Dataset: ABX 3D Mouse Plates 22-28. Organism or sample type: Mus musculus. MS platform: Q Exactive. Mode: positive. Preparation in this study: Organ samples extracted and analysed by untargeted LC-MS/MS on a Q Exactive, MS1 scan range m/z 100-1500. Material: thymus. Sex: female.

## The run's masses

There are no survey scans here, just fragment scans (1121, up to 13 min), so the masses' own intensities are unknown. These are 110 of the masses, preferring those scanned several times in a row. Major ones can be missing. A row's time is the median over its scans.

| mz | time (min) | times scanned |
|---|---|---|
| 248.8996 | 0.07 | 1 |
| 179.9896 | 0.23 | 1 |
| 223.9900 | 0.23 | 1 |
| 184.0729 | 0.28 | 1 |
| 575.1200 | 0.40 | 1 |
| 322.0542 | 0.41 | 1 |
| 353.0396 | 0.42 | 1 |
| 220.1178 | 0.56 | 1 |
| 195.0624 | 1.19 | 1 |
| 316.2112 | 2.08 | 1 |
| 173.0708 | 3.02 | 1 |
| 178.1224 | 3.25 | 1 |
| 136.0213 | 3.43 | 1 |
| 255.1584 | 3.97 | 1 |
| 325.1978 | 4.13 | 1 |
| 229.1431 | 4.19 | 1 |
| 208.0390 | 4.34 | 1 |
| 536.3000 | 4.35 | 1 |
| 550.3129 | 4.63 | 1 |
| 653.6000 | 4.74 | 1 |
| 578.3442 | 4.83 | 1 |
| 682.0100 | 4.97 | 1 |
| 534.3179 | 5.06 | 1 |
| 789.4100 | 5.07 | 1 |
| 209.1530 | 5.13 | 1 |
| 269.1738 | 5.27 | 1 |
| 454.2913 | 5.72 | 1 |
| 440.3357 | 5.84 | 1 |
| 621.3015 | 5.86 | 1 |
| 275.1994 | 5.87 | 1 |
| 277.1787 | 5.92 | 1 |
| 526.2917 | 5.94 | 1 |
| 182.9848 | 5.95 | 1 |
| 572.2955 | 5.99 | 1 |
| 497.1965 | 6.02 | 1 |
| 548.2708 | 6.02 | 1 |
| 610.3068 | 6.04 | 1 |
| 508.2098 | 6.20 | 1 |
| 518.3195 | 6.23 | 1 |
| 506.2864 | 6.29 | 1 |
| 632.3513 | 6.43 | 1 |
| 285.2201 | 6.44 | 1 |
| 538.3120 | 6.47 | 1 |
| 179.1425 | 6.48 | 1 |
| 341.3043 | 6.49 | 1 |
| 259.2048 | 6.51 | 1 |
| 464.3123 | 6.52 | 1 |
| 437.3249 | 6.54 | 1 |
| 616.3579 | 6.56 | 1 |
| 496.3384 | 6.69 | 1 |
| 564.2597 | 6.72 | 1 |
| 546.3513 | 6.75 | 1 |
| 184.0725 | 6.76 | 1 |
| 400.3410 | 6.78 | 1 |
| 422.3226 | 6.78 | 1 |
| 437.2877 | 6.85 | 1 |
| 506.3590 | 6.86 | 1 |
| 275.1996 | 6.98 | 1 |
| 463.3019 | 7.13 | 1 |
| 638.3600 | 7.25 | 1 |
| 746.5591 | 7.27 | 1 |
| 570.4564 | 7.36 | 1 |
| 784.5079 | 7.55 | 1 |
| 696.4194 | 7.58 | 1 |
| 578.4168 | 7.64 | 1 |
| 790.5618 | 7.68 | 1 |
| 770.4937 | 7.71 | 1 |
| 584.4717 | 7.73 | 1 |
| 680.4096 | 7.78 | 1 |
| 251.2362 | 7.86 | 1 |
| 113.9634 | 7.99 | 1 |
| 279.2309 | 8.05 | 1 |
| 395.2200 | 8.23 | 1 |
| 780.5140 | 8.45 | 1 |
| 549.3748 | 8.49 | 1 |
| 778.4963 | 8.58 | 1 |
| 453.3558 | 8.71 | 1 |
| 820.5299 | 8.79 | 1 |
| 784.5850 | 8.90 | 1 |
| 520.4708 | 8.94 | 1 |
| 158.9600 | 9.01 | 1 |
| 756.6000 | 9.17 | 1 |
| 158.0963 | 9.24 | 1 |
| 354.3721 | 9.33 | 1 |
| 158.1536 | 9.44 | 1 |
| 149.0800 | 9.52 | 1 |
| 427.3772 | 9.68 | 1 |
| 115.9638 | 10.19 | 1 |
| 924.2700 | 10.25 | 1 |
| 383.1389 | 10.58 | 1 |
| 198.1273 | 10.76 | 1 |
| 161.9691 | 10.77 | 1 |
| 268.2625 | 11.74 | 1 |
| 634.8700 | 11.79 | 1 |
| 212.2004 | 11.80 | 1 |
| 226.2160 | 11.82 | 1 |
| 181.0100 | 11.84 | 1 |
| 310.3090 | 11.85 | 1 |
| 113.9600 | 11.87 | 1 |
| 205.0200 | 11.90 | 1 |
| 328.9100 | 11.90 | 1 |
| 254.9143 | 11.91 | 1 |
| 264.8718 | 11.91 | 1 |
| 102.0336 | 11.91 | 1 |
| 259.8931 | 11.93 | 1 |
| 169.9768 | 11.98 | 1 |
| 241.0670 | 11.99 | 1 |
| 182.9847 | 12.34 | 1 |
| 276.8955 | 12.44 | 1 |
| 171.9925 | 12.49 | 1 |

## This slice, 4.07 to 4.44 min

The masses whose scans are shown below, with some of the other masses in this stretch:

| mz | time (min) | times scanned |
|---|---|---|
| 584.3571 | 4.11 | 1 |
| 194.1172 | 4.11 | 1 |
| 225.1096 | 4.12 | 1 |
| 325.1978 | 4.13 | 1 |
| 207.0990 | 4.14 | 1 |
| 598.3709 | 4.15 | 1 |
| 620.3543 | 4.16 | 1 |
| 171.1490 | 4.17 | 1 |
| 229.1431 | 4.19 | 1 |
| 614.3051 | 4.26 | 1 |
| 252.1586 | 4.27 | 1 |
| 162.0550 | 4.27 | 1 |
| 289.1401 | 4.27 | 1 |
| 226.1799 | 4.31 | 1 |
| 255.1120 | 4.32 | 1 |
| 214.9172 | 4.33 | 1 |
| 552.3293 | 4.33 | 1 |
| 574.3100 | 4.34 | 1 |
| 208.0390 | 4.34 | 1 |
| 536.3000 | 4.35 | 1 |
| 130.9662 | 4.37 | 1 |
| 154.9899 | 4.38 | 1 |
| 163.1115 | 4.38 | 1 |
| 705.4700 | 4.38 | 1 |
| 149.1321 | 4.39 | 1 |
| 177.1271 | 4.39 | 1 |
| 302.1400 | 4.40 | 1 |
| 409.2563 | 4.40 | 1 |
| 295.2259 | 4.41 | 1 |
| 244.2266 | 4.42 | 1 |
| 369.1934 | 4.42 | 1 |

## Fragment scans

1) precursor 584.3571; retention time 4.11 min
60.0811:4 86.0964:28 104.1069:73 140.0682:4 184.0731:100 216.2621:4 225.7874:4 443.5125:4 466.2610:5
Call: By mass alone: 104.1069 C5H14NO+, 86.0964 C5H12N+. Often a marker: 104.1069 (choline); isomers are possible.

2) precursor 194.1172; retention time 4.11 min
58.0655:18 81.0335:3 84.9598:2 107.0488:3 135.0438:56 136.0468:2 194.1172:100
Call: [M]+ of C11H16NO2; best candidate, uncertain: (4-carboxyphenyl)methyl-trimethylazanium, C[N+](C)(C)Cc1ccc(C(=O)O)cc1.
Candidates for C11H16NO2 [M]+, with the chance of each:
  (4-carboxyphenyl)methyl-trimethylazanium, C[N+](C)(C)Cc1ccc(C(=O)O)cc1: 57%
  (3-carboxyphenyl)methyl-trimethylazanium, C[N+](C)(C)Cc1cccc(C(=O)O)c1: 6%
  other: 37%
Peaks:
  58.0655 = C3H8N+
  81.0335 = C5H5O+
  107.0488 = C7H7O+ (loss of C4H9NO)
  135.0438 = C8H7O2+ (loss of C3H9N)
  194.1172 = precursor

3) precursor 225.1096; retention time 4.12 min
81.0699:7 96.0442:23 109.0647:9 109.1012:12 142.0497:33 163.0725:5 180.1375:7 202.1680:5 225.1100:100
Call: By mass alone: 109.1012 C8H13+, 81.0699 C6H9+.

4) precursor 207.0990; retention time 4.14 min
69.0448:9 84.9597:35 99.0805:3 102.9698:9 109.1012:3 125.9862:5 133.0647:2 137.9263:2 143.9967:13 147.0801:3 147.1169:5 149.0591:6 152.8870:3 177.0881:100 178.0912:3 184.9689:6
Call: Mass differences fit CH2O to 177.0881. By mass alone: 69.0448 C3H5N2+.

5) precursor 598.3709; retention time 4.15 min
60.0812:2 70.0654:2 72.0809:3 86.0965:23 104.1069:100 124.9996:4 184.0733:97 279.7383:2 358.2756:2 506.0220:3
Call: Likely formula C28H56NO10P ([M+H]+, ion C28H57NO10P+).
Peaks:
  86.0965 = C5H12N+
  104.1069 = C5H14NO+
  184.0733 = C5H15NO4P+

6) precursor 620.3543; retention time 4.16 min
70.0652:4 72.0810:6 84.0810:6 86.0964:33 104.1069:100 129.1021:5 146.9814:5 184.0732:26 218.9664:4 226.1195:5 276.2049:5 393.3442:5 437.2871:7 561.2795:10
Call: Appears at about the same time as scan 5, and the two masses fit one molecule, C28H56NO10P, as [M+H]+ there and [M+Na]+ here. From this scan alone: Tentative composition C30H55NO10P+.
Peaks:
  72.0810 = C4H10N+
  84.0810 = C5H10N+
  86.0964 = C5H12N+
  104.1069 = C5H14NO+
  184.0732 = C5H15NO4P+
  226.1195 = C8H21NO4P+
  561.2795 = C27H46O10P+ (loss of C3H9N)

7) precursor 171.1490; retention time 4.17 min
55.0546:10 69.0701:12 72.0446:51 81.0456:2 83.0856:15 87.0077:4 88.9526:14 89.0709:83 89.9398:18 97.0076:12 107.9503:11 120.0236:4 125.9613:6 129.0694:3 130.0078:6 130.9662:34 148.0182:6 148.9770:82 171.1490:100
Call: [M+H]+ of C9H18N2O; best candidate, uncertain: 3-Cyclohexyl-1,1-dimethylurea, CN(C)C(=O)NC1CCCCC1.
Candidates for C9H18N2O [M+H]+, with the chance of each:
  3-Cyclohexyl-1,1-dimethylurea, CN(C)C(=O)NC1CCCCC1: 60%
  other: 40%
Peaks:
  55.0546 = C4H7+
  69.0701 = C5H9+
  72.0446 = C3H6NO+ (loss of C6H13N)
  83.0856 = C6H11+ (loss of C3H8N2O)
  89.0709 = C3H9N2O+ (loss of C6H10)
  171.1490 = precursor

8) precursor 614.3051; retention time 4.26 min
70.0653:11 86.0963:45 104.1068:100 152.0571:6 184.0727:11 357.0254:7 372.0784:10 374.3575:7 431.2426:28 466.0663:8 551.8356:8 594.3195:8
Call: Tentative composition C30H49NO10P+. A better scan would help confirm this.
Peaks:
  70.0653 = C4H8N+
  86.0963 = C5H12N+
  104.1068 = C5H14NO+
  184.0727 = C5H15NO4P+
  431.2426 = C25H35O6+

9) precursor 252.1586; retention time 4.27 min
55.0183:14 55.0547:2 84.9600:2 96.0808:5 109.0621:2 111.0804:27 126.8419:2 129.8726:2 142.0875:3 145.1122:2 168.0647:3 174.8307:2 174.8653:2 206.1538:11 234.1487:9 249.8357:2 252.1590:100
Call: Likely formula C14H21NO3 ([M+H]+, ion C14H22NO3+).
Peaks:
  55.0183 = C3H3O+
  55.0547 = C4H7+
  96.0808 = C6H10N+
  111.0804 = C7H11O+
  168.0647 = C8H10NO3+ (loss of C6H12)
  206.1538 = C13H20NO+ (loss of CH2O2)
  234.1487 = C14H20NO2+ (loss of H2O)
  252.1590 = precursor

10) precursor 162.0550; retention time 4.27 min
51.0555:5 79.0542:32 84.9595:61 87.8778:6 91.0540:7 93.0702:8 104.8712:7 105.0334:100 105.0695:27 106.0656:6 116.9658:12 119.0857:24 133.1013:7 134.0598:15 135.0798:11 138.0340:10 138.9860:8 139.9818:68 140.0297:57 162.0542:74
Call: Composition C9H8NO2+; not identified further.

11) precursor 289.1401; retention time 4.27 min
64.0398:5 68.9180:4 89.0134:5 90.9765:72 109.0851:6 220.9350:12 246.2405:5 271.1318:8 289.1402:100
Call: Tentative composition C15H22NaO4+. A better scan would help confirm this.

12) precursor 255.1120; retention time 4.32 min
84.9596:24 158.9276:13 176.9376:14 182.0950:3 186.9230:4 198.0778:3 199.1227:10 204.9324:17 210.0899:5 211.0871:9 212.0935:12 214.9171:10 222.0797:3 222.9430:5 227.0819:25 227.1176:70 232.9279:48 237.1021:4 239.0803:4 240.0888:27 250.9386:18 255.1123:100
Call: Likely formula C15H14N2O2 ([M+H]+, ion C15H15N2O2+).
Peaks:
  199.1227 = C13H15N2+ (loss of C2O2)
  211.0871 = C13H11N2O+ (loss of C2H4O)
  212.0935 = C13H12N2O+•
  227.0819 = C13H11N2O2+ (loss of C2H4)
  227.1176 = C14H15N2O+ (loss of CO)
  237.1021 = C15H13N2O+ (loss of H2O)
  239.0803 = C14H11N2O2+ (loss of CH4)
  240.0888 = C14H12N2O2+•
  255.1123 = precursor

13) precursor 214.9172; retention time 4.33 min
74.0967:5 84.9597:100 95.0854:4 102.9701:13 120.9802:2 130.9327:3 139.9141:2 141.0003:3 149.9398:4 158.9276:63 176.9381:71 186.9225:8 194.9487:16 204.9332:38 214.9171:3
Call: Reads as inorganic or metal-containing ion.

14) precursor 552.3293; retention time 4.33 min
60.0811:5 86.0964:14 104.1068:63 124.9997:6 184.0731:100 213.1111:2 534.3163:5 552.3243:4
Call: A weak lead: LPC 18:2;O2, C26H50NO9P, [M+H]+.
Peaks:
  60.0811 = C3H10N+
  86.0964 = C5H12N+
  104.1068 = C5H14NO+
  124.9997 = C2H6O4P+
  184.0731 = C5H15NO4P+
  534.3163 = C26H49NO8P+ (loss of H2O)
  552.3243 = precursor

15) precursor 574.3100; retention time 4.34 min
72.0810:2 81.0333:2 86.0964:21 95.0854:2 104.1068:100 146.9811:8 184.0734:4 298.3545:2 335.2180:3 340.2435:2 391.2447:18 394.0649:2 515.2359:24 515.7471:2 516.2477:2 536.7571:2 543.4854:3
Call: Comes out with scan 14, and the two masses fit one molecule, C26H50NO9P, as [M+H]+ there and [M+Na]+ here. A weak lead: LPC 18:2;O2, C26H50NO9P, [M+Na]+.
Peaks:
  86.0964 = C5H12N+
  104.1068 = C5H14NO+
  146.9811 = C2H5NaO4P+
  391.2447 = C21H36NaO5+
  515.2359 = C23H41NaO9P+ (loss of C3H9N)

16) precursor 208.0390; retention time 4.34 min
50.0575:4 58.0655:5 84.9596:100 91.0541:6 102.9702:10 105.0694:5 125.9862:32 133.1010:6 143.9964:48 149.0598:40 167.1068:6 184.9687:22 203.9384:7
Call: Reads as inorganic or metal-containing ion.

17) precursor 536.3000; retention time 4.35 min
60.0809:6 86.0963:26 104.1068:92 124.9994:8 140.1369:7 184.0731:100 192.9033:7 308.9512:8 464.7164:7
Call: By mass alone: 104.1068 C5H14NO+, 86.0963 C5H12N+, 60.0809 C3H10N+. Often a marker: 104.1068 (choline); isomers are possible. Tentative formulas, best first: C32H42NO6+ 0.36; C27H47NNaO6S+ 0.22.

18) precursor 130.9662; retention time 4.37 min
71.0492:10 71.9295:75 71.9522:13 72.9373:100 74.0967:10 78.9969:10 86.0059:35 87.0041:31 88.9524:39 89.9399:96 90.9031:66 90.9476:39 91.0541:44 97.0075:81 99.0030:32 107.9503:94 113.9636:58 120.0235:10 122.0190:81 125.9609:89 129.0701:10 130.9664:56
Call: Likely iron adduct ion: FeC2H5NO2+.

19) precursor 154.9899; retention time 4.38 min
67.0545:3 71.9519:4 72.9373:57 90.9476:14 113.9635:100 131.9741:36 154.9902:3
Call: Reads as inorganic or metal-containing ion.

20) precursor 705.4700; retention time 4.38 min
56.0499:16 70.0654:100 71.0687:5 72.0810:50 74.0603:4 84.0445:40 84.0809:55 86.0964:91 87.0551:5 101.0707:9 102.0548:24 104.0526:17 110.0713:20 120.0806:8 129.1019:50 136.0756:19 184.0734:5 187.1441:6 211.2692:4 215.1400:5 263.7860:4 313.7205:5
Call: By mass alone: 136.0756 C8H10NO+, 129.1019 C6H13N2O+, 120.0806 C8H10N+, 110.0713 C5H8N3+, 102.0548 C4H8NO2+, 101.0707 C4H9N2O+, 87.0551 C3H7N2O+, 86.0964 C5H12N+, 84.0809 C5H10N+, 84.0445 C4H6NO+, 72.0810 C4H10N+, 70.0654 C4H8N+, 56.0499 C3H6N+. Often a marker: 136.0756 (tyrosine immonium), 110.0713 (histidine immonium), 84.0809 (lysine or pipecolate immonium); isomers are possible.

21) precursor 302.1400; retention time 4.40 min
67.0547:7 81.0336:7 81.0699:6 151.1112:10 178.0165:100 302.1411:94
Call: By mass alone: 151.1112 C10H15O+, 81.0699 C6H9+, 81.0336 C5H5O+, 67.0547 C5H7+. Tentative formulas, best first: C14H24NO4S+ 0.44; C17H21ClN3+ 0.09.

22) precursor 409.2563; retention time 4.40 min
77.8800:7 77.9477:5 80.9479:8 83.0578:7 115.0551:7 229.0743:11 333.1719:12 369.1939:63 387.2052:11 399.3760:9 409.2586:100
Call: Tentative composition C23H37O6+. This ion alone may not settle the call.

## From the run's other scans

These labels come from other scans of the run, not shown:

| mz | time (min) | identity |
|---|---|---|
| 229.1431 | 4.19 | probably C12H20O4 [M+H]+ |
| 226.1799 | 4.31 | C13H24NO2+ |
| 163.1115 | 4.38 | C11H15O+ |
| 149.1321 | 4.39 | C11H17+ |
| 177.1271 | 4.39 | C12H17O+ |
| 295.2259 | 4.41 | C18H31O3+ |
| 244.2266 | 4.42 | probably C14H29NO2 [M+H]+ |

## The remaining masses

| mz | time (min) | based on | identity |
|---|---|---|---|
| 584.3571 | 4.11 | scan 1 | unassigned |
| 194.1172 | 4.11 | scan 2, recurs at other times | tentatively (4-carboxyphenyl)methyl-trimethylazanium, C11H16NO2 [M]+, usually a lab contaminant (perhaps background, or a peak's tail) |
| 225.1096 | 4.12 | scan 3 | unassigned |
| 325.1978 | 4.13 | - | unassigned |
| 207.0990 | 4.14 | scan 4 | unassigned |
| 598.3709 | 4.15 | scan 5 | probably C28H56NO10P [M+H]+ |
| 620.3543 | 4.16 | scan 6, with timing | tentatively C30H55NO10P+, though it may just be [M+Na]+ of the molecule that gives 598.3709 (C28H56NO10P) |
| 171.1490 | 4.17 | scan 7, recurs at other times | tentatively 3-Cyclohexyl-1,1-dimethylurea, C9H18N2O [M+H]+ (perhaps background, or a peak's tail) |
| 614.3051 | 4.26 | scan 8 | tentatively C30H49NO10P+ |
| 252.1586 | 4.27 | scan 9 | probably C14H21NO3 [M+H]+ |
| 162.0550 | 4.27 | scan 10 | probably C9H8NO2+ |
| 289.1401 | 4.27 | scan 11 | tentatively C15H22NaO4+ |
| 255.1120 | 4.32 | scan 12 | probably C15H14N2O2 [M+H]+ |
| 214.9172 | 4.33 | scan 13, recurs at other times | probably an inorganic or metal-containing ion (perhaps background, or a peak's tail) |
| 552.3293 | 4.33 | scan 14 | tentatively LPC 18:2;O2, C26H50NO9P [M+H]+ |
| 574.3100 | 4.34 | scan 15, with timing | probably [M+Na]+ of the molecule that gives 552.3293 (tentatively LPC 18:2;O2) |
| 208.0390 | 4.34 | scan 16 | probably an inorganic or metal-containing ion |
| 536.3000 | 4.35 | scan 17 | unassigned |
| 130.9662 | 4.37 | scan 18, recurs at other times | probably an iron adduct ion (perhaps background, or a peak's tail) |
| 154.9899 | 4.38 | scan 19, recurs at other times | probably an inorganic or metal-containing ion (perhaps background, or a peak's tail) |
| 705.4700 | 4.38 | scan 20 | unassigned |
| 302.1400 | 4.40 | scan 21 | unassigned |
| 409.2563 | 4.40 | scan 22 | tentatively C23H37O6+ |
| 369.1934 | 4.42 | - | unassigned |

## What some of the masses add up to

- At 4.33 min, 2 masses probably come from one molecule, tentatively LPC 18:2;O2 (C26H50NO9P): 552.3293 [M+H]+ and 574.3100 [M+Na]+.